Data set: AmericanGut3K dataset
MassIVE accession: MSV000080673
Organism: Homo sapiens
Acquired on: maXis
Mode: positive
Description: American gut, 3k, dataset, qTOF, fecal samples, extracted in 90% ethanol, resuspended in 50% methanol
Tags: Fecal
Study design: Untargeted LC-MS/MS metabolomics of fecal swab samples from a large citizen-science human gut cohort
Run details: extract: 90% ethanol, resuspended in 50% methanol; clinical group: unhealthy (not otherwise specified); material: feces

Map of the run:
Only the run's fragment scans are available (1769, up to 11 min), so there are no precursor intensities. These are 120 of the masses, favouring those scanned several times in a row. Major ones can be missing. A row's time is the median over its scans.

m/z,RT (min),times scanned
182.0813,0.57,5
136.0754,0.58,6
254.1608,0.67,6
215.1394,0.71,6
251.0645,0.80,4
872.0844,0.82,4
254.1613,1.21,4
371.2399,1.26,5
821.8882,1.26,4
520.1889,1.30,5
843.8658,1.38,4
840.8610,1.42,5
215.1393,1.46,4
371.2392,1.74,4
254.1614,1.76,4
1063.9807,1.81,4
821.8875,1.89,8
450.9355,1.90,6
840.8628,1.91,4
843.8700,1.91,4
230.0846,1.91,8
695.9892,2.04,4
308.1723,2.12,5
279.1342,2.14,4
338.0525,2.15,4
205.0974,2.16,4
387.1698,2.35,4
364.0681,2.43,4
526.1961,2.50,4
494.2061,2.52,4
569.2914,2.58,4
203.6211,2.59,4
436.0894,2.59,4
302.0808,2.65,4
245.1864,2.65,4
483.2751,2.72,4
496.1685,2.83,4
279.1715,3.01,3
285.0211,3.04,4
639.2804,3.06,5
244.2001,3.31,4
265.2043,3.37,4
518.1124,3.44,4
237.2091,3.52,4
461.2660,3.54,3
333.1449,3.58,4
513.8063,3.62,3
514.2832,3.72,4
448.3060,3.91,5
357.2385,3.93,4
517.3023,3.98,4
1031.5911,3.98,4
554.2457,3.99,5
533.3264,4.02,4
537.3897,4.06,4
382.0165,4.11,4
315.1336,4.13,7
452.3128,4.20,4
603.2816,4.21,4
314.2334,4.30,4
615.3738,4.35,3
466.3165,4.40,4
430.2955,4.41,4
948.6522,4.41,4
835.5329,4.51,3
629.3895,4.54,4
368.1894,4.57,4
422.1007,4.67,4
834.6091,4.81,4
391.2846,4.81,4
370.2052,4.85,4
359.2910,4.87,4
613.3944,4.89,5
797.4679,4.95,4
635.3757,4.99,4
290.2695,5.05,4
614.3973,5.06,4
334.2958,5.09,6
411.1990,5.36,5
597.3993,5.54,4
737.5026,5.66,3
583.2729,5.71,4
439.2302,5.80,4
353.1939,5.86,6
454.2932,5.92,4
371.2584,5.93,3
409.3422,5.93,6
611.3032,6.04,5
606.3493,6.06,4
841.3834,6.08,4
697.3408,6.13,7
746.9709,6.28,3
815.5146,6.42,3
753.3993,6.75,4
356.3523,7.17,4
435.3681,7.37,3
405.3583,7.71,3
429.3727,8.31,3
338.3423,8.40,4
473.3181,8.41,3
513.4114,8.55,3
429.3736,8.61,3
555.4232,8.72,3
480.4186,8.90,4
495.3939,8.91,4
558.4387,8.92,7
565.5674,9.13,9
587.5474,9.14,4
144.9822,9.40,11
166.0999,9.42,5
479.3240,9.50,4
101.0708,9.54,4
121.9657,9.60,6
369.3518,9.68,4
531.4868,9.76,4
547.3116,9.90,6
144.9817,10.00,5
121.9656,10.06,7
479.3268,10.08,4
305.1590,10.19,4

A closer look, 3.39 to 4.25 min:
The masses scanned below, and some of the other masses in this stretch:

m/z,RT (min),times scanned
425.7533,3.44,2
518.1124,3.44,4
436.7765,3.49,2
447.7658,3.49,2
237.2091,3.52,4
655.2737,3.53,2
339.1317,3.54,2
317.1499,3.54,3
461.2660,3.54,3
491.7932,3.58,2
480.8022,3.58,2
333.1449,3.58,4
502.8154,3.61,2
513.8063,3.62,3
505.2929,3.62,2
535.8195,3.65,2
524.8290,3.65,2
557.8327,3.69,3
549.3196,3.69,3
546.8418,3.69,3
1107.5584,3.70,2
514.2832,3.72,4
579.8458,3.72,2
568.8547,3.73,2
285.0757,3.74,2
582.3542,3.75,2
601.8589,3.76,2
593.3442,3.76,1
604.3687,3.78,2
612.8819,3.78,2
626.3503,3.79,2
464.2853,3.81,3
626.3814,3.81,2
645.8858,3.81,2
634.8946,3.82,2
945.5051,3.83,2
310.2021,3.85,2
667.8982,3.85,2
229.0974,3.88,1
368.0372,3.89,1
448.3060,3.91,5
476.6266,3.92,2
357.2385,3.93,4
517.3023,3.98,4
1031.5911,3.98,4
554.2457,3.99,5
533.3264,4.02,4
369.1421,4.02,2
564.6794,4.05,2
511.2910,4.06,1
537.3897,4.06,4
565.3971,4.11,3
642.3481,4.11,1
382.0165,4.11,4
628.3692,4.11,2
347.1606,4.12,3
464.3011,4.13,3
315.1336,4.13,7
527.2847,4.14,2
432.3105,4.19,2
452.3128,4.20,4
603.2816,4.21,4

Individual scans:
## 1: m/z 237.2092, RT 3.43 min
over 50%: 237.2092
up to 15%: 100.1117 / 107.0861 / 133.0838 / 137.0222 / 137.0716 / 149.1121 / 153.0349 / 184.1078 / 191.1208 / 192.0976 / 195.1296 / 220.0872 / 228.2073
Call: No confident formula. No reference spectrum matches.

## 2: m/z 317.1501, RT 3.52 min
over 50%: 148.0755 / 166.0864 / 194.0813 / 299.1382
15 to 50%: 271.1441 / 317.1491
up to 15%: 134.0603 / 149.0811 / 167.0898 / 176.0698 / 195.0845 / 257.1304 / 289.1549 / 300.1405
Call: Ion formula C17H21N2O4+; adduct and structure open. Estimated probability 0.99.

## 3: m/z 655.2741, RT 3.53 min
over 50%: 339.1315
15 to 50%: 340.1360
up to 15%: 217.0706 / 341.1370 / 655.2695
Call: Ion formula C34H40N4NaO8+; adduct and structure open. Another ion of the same compound would help confirm this. Estimated probability 0.97.

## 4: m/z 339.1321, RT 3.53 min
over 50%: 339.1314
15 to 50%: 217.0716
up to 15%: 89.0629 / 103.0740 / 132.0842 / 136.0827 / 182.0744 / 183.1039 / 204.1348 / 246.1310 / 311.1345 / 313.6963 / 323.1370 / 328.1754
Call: Ion formula C17H20N2NaO4+; adduct and structure open. Another ion of the same compound would help confirm this. Estimated probability 0.97.

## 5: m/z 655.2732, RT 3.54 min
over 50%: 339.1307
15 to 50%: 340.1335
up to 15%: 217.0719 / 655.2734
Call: Ion formula C34H40N4NaO8+; adduct and structure open. Another ion of the same compound would help confirm this. Estimated probability 0.97.

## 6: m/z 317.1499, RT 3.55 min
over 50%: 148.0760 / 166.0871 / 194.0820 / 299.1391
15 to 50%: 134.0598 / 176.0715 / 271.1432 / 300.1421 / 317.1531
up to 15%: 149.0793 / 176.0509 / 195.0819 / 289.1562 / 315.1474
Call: Ion formula C17H21N2O4+; adduct and structure open. Estimated probability 0.99.

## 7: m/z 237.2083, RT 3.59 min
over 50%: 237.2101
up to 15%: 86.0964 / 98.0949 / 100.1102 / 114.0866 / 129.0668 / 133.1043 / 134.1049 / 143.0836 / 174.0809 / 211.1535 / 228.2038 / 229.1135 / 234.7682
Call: By mass alone: 86.0964 C5H12N+. No confident formula. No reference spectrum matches.

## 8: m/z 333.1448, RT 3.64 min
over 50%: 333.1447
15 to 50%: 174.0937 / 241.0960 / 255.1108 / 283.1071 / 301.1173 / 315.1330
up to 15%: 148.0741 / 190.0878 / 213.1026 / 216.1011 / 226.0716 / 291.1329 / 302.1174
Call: Ion C17H21N2O5+, likely [M+H]+ of C17H20N2O5; structure open. Estimated probability 0.94.

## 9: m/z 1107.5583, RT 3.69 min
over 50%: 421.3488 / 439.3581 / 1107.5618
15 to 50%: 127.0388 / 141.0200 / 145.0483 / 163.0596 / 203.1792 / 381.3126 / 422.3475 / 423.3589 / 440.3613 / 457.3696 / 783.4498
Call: Neutral losses: C12H20O10 to 783.4498. Ion formula C53H87O24+; adduct and structure open. A better scan would help confirm this.

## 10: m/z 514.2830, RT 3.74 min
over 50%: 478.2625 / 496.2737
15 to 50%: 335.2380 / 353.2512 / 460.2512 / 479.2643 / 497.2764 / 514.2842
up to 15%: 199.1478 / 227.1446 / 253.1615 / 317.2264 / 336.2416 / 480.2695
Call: Ion formula C26H44NO7S+; adduct and structure open. Estimated probability 0.99.

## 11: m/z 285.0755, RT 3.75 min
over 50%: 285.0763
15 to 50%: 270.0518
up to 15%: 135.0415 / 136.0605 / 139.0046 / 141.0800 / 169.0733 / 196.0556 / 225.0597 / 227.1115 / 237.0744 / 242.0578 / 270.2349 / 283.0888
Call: Ion formula C16H13O5+; adduct and structure open.

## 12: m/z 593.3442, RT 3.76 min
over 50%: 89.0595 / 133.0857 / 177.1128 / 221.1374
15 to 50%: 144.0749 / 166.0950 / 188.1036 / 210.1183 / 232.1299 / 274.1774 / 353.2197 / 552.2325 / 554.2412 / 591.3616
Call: By mass alone: 133.0857 C6H13O3+, 89.0595 C4H9O2+. Possible markers: 133.0857 (polyethylene glycol unit), 89.0595 (polyethylene glycol unit). No confident formula. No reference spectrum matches.

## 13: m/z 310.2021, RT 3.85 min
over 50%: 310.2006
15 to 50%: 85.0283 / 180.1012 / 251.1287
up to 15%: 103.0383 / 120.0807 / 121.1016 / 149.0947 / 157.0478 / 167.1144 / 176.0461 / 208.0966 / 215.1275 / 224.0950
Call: Lipid: CAR 10:3 (C17H27NO4, [M+H]+).

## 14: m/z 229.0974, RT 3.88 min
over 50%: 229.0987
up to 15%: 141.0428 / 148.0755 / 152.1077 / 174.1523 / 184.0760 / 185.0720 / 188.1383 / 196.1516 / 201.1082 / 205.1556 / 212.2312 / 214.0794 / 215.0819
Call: Neutral losses: CH3NO to 184.0760. No confident formula. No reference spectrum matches.

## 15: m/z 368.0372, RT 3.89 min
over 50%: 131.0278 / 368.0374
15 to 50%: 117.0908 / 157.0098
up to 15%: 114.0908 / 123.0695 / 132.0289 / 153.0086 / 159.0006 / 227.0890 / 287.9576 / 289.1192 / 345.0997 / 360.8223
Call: Ion C14H14N3O5S2+, likely [M+H]+ of C14H13N3O5S2; structure open. Estimated probability 0.88.

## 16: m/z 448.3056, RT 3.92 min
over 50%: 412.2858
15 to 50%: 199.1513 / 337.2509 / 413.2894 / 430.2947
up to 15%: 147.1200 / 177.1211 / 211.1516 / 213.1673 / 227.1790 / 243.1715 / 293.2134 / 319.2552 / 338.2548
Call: Ion formula C26H42NO5+; adduct and structure open. Estimated probability 1.00. Likely class: Steroids and steroid derivatives.

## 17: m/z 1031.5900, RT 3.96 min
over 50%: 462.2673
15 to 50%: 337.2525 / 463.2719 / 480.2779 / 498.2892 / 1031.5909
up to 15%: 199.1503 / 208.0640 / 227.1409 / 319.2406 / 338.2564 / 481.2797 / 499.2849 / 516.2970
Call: Ion formula C52H91N2O14S2+; adduct and structure open. Estimated probability 1.00. Likely class: Steroids and steroid derivatives.

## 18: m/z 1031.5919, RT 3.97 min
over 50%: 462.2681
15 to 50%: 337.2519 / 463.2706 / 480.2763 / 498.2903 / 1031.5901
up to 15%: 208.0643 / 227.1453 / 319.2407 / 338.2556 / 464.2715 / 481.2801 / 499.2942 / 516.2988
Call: Ion formula C52H91N2O14S2+; adduct and structure open. Estimated probability 1.00. Likely class: Steroids and steroid derivatives.

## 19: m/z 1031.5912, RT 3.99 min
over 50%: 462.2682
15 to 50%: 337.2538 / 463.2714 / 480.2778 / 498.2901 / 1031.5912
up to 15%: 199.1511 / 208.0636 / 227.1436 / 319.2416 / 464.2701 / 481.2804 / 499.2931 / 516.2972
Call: Ion formula C52H91N2O14S2+; adduct and structure open. Estimated probability 1.00. Likely class: Steroids and steroid derivatives.

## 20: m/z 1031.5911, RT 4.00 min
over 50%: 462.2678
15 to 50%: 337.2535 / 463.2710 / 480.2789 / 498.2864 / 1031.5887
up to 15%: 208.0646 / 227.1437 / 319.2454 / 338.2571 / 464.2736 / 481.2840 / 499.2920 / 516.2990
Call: Ion formula C52H91N2O14S2+; adduct and structure open. Estimated probability 1.00. Likely class: Steroids and steroid derivatives.

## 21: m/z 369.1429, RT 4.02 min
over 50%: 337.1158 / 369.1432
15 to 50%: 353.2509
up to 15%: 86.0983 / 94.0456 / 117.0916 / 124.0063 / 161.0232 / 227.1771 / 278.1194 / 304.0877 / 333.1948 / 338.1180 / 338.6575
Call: Neutral losses: CH4O to 337.1158. No confident formula. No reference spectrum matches.

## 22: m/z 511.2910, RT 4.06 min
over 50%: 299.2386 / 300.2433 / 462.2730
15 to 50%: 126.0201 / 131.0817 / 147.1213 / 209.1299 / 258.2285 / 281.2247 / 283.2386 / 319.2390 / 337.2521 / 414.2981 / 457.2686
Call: Best ion formula, uncertain: C27H43O9+. This spectrum alone may not be enough to confirm it. Much of the strong signal is not assigned to this ion.

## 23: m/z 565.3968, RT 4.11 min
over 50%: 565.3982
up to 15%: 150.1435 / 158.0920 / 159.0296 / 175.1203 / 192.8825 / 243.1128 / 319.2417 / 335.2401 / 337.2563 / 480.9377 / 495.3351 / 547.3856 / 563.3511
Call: Neutral losses: H2O to 547.3856. By mass alone: 158.0920 C6H12N3O2+. No confident formula. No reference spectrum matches.

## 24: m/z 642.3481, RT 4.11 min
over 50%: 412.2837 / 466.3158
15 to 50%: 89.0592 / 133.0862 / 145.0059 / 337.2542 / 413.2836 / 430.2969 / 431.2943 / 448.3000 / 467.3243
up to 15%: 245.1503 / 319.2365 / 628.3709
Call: Ion C32H52NO12+, likely [M+H]+ of C32H51NO12; structure open. Estimated probability 0.91. Likely class: Steroids and steroid derivatives.
Possible structures for C32H51NO12 [M+H]+ (probability): CC(CCC(=O)NCC(=O)O)C1CCC2C3C(O)CC4CC(OC5OC(C(=O)O)C(O)C(O)C5O)CCC4(C)C3CC(O)C12C 0.43 | CC(CCC(=O)NCC(=O)O)C1CCC2C3CCC4CC(OC5OC(C(=O)O)C(O)C(O)C5O)CC(O)C4(C)C3CC(O)C12C 0.05 | other 0.52

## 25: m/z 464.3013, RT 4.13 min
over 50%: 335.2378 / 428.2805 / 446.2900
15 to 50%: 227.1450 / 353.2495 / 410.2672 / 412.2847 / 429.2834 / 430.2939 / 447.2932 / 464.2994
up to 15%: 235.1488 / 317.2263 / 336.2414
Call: Ion formula C26H42NO6+; adduct and structure open. Estimated probability 1.00. Likely class: Steroids and steroid derivatives.

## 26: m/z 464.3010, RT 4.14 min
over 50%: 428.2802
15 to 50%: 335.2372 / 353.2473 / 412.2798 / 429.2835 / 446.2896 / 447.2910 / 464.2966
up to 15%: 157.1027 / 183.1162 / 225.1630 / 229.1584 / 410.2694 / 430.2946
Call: Ion formula C26H42NO6+; adduct and structure open. Estimated probability 1.00. Likely class: Steroids and steroid derivatives.

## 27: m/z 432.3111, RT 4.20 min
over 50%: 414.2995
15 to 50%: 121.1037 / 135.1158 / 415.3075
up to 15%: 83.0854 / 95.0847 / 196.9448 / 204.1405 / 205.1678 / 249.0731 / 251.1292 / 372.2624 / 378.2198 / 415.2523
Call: Ion formula C26H42NO4+; adduct and structure open. Estimated probability 1.00.

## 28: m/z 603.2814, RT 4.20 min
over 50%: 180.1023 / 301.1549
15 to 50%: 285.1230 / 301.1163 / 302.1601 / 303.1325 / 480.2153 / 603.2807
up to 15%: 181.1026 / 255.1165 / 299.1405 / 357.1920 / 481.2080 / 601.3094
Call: Ion C33H39N4O7+, likely [M+H]+ of C33H38N4O7; structure open. Estimated probability 0.91.

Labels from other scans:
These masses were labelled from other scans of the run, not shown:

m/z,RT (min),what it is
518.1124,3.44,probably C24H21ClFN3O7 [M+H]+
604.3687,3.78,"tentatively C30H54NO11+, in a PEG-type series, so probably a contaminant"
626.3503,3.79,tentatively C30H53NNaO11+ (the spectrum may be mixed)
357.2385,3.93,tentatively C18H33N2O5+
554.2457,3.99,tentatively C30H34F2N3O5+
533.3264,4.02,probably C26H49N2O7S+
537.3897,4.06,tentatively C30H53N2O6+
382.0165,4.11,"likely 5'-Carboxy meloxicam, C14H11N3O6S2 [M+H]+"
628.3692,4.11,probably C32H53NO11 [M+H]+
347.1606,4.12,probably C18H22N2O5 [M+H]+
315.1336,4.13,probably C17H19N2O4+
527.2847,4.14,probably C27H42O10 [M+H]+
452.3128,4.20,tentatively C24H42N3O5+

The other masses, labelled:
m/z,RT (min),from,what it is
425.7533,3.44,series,"likely an ethoxylated polymer, one of a series with steps of C2H4O"
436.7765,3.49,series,"likely an ethoxylated polymer, one of a series with steps of C2H4O"
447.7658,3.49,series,"likely an ethoxylated polymer, one of a series with steps of C2H4O"
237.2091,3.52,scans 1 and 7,not assigned
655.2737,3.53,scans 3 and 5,probably C34H40N4NaO8+
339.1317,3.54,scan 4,probably C17H20N2NaO4+
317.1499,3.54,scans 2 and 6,C17H21N2O4+
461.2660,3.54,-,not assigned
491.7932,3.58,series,"likely an ethoxylated polymer, one of a series with steps of C2H4O"
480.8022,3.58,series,"likely an ethoxylated polymer, one of a series with steps of C2H4O"
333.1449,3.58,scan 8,probably C17H20N2O5 [M+H]+
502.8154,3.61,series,"likely an ethoxylated polymer, one of a series with steps of C2H4O"
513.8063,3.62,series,"likely an ethoxylated polymer, one of a series with steps of C2H4O"
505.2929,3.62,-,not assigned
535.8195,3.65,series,"likely an ethoxylated polymer, one of a series with steps of C2H4O"
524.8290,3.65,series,"likely an ethoxylated polymer, one of a series with steps of C2H4O"
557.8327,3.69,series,"likely an ethoxylated polymer, one of a series with steps of C2H4O"
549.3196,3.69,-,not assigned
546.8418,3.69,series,"likely an ethoxylated polymer, one of a series with steps of C2H4O"
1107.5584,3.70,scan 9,probably C53H87O24+
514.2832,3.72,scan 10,C26H44NO7S+
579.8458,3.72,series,"likely an ethoxylated polymer, one of a series with steps of C2H4O"
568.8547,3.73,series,"likely an ethoxylated polymer, one of a series with steps of C2H4O"
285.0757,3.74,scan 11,probably C16H13O5+
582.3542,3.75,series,"likely an ethoxylated polymer, one of a series with steps of C2H4O"
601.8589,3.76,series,"likely an ethoxylated polymer, one of a series with steps of C2H4O"
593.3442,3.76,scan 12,not assigned
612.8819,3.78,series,"likely an ethoxylated polymer, one of a series with steps of C2H4O"
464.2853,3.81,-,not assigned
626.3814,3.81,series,"likely an ethoxylated polymer, one of a series with steps of C2H4O"
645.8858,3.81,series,"likely an ethoxylated polymer, one of a series with steps of C2H4O"
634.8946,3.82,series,"likely an ethoxylated polymer, one of a series with steps of C2H4O"
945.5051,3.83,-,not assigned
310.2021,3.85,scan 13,"CAR 10:3, C17H27NO4 [M+H]+"
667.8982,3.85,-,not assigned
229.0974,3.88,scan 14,not assigned
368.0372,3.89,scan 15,probably C14H13N3O5S2 [M+H]+
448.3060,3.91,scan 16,C26H42NO5+
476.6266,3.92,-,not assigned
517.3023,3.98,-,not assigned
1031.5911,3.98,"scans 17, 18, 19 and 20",C52H91N2O14S2+
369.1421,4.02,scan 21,not assigned
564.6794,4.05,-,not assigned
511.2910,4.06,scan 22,tentatively C27H43O9+ (the spectrum may be mixed)
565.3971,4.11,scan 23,not assigned
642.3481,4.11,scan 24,probably C32H51NO12 [M+H]+
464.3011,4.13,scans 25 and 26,C26H42NO6+
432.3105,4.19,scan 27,C26H42NO4+
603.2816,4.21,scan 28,probably C33H38N4O7 [M+H]+